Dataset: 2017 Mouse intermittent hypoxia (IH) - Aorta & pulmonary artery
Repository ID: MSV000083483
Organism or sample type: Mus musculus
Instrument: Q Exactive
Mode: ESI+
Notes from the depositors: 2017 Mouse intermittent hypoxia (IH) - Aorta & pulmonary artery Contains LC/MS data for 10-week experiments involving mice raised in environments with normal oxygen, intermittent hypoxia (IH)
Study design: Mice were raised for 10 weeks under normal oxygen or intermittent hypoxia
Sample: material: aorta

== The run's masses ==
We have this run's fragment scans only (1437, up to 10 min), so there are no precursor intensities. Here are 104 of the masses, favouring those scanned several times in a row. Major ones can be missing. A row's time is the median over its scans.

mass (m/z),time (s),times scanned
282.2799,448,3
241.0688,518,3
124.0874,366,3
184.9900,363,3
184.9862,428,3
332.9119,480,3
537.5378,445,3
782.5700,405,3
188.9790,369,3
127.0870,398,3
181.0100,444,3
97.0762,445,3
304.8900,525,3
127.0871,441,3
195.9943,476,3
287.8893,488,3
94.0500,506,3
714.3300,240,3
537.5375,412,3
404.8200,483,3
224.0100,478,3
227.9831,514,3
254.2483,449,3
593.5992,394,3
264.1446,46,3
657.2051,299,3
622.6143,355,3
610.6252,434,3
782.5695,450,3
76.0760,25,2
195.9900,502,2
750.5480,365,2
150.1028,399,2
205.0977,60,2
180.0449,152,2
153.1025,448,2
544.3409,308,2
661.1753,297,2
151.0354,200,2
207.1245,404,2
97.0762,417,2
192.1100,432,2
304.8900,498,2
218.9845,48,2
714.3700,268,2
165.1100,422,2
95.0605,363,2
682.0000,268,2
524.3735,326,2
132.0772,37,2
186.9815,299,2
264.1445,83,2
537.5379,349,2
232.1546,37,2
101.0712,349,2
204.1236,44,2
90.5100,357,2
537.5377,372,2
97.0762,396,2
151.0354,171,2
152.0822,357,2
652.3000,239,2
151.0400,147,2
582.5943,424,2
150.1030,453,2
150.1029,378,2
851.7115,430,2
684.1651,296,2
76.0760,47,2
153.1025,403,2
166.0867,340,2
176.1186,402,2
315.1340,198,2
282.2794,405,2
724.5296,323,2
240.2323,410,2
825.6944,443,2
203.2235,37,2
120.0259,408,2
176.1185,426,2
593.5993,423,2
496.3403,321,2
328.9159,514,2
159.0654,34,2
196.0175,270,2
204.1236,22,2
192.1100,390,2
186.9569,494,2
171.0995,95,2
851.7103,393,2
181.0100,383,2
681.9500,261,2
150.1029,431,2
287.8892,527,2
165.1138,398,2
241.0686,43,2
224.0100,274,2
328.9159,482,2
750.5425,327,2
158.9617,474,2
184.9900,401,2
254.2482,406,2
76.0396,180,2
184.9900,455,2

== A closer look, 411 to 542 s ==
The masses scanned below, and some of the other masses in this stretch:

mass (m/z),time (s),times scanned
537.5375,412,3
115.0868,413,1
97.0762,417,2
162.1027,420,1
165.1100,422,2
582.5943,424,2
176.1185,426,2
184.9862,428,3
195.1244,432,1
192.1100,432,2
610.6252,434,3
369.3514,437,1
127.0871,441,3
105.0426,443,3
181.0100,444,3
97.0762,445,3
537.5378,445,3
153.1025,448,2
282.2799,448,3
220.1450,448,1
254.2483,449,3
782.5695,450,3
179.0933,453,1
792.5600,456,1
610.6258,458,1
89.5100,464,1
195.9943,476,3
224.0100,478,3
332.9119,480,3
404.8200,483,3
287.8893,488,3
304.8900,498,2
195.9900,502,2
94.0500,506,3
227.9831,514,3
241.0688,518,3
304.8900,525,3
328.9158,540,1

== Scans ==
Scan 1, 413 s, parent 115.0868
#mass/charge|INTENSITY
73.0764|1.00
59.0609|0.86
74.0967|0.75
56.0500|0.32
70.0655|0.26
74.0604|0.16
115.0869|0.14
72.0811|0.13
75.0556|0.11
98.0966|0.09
Ion C5H11N2O+, likely [M+H]+ of C5H10N2O; structure open.
Peak formulas, by exact mass:
- 115.0869 C5H11N2O+ precursor
- 75.0556 C2H7N2O+ (C3H4 lost)
- 74.0604 C3H8NO+ (C2H3N lost)
- 73.0764 C3H9N2+ (C2H2O lost)
- 72.0811 C4H10N+ (HNCO lost)
- 70.0655 C4H8N+ (CH3NO lost)
- 59.0609 C2H7N2+ (C3H4O lost)
- 56.0500 C3H6N+ (C2H5NO lost)

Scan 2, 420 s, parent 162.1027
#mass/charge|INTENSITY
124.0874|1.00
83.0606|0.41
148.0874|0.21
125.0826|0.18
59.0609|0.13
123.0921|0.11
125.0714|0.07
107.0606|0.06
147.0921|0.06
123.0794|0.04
Composition C9H12N3+; not identified further.
Peak formulas, by exact mass:
- 148.0874 C8H10N3+ (CH2 lost)
- 124.0874 C6H10N3+ (C3H2 lost)
- 123.0921 C7H11N2+ (C2HN lost)
- 107.0606 C6H7N2+ (C3H5N lost)
- 83.0606 C4H7N2+ (C5H5N lost)
- 59.0609 C2H7N2+ (C7H5N lost)

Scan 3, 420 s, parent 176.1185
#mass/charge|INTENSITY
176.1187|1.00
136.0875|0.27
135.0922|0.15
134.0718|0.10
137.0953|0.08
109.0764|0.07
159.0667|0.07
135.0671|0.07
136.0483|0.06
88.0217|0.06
Composition C10H14N3+; not identified further.
Peak formulas, by exact mass:
- 176.1187 C10H14N3+ precursor
- 137.0953 C7H11N3+•
- 136.0875 C7H10N3+ (C3H4 lost)
- 135.0922 C8H11N2+ (C2H3N lost)
- 134.0718 C7H8N3+ (C3H6 lost)
- 109.0764 C6H9N2+ (C4H5N lost)

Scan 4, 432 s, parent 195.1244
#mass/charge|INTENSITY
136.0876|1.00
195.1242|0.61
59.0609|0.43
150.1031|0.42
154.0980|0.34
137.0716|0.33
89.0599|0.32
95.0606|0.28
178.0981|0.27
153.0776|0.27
Ion formula probably C9H15N4O+.
Peak formulas, by exact mass:
- 195.1242 C9H15N4O+ precursor
- 178.0981 C9H12N3O+ (NH3 lost)
- 154.0980 C7H12N3O+ (C2H3N lost)
- 153.0776 C6H9N4O+ (C3H6 lost)
- 150.1031 C8H12N3+ (CH3NO lost)
- 137.0716 C7H9N2O+ (C2H6N2 lost)
- 136.0876 C7H10N3+ (C2H5NO lost)
- 95.0606 C5H7N2+ (C4H8N2O lost)
- 59.0609 C2H7N2+ (C7H8N2O lost)

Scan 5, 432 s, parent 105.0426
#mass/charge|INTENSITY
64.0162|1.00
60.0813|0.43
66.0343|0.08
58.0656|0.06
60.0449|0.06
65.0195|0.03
Composition C4H6N2Na+; not identified further. Another ion of the same compound would help confirm this.
Peak formulas, by exact mass:
- 66.0343 C4H4N+ (H2NNa lost)
- 64.0162 C2H3NNa+ (C2H3N lost)

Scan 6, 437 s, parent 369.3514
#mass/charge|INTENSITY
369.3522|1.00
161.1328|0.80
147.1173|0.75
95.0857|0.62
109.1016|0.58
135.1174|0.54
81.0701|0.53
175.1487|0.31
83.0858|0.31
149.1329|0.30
Composition C27H45+; not identified further. Likely class: Steroids and steroid derivatives.
Peak formulas, by exact mass:
- 369.3522 C27H45+ precursor
- 175.1487 C13H19+ (C14H26 lost)
- 161.1328 C12H17+
- 149.1329 C11H17+
- 147.1173 C11H15+
- 135.1174 C10H15+
- 109.1016 C8H13+
- 95.0857 C7H11+
- 83.0858 C6H11+
- 81.0701 C6H9+

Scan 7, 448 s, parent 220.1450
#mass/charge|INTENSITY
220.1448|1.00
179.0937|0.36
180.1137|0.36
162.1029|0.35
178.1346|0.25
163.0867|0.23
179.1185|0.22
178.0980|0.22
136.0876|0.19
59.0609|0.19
Ion formula probably C12H18N3O+.
Peak formulas, by exact mass:
- 220.1448 C12H18N3O+ precursor
- 180.1137 C9H14N3O+ (C3H4 lost)
- 179.1185 C10H15N2O+ (C2H3N lost)
- 178.1346 C10H16N3+ (C2H2O lost)
- 178.0980 C9H12N3O+ (C3H6 lost)
- 163.0867 C9H11N2O+ (C3H7N lost)
- 162.1029 C9H12N3+ (C3H6O lost)
- 136.0876 C7H10N3+ (C5H8O lost)
- 59.0609 C2H7N2+ (C10H11NO lost)

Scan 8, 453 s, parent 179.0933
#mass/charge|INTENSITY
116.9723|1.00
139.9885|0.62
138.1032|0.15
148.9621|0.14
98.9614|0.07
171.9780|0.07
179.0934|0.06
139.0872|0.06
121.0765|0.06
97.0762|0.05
Ion formula probably C8H11N4O+. The call may need more than this one scan. Some main peaks are unassigned, so the spectrum may be mixed.

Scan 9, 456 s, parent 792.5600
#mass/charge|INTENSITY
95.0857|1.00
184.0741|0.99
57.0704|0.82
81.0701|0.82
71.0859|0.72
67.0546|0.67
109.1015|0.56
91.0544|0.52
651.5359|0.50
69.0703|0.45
By mass alone: 109.1015 C8H13+, 95.0857 C7H11+, 91.0544 C7H7+, 81.0701 C6H9+, 71.0859 C5H11+, 69.0703 C5H9+, 67.0546 C5H7+, 57.0704 C4H9+. Commonly read as 91.0544 (benzyl or tropylium), though other structures fit. No confident formula. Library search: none.

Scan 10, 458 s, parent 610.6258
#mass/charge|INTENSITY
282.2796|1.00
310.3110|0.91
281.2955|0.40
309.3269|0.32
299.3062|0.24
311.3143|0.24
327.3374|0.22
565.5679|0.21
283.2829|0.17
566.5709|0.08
Losses from the precursor: C2H7N to 565.5679. Tentative formulas, best first: C38H80N3O2+ 0.83. The first would be C38H79N3O2 as [M+H]+. If C38H80N3O2+: fragments: 565.5679 C36H73N2O2+, 327.3374 C20H43N2O+, 310.3110 C20H40NO+, 309.3269 C20H41N2+, 299.3062 C18H39N2O+, 282.2796 C18H36NO+, 281.2955 C18H37N2+. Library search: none.

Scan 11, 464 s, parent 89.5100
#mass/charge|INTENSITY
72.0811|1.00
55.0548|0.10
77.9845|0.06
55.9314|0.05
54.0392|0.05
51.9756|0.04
No confident formula. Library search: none.

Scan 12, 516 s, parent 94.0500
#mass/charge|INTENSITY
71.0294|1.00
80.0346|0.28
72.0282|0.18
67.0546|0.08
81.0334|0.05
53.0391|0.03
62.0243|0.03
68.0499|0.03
No confident formula. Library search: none.

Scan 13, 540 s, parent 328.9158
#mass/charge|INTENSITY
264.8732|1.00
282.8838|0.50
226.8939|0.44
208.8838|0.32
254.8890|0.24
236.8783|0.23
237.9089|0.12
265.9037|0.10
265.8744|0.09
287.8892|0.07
Reads as inorganic or metal-containing ion.

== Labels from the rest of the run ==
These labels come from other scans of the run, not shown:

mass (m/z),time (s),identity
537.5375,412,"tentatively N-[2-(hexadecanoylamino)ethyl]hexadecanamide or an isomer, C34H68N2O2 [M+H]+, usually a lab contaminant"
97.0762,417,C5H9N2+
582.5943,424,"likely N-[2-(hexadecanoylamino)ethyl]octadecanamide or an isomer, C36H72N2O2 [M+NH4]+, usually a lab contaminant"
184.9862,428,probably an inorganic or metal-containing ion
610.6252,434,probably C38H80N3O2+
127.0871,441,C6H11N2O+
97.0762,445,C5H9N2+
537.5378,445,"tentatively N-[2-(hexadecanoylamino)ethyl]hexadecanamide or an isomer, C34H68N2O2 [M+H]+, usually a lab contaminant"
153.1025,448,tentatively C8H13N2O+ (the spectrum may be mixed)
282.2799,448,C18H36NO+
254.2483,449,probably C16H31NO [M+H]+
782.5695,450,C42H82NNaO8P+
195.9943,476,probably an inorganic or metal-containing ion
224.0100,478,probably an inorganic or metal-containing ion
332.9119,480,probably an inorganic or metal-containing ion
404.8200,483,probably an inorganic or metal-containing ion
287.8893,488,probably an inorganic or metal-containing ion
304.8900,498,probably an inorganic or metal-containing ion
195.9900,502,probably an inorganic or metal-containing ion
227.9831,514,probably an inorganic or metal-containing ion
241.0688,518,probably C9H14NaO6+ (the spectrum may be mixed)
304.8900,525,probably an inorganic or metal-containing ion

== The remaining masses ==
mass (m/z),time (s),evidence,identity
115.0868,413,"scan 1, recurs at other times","probably C5H10N2O [M+H]+ (perhaps background, or a peak's tail)"
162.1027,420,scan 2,C9H12N3+
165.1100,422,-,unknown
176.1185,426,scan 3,C10H14N3+
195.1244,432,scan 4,tentatively C9H15N4O+
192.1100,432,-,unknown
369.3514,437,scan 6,C27H45+
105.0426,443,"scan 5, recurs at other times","probably C4H6N2Na+ (perhaps background, or a peak's tail)"
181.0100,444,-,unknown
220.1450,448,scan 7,tentatively C12H18N3O+
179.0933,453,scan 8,tentatively C8H11N4O+ (the spectrum may be mixed)
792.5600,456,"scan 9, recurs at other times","unknown (perhaps background, or a peak's tail)"
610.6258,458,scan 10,unknown
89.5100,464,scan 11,unknown
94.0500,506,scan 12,unknown
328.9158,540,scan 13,probably an inorganic or metal-containing ion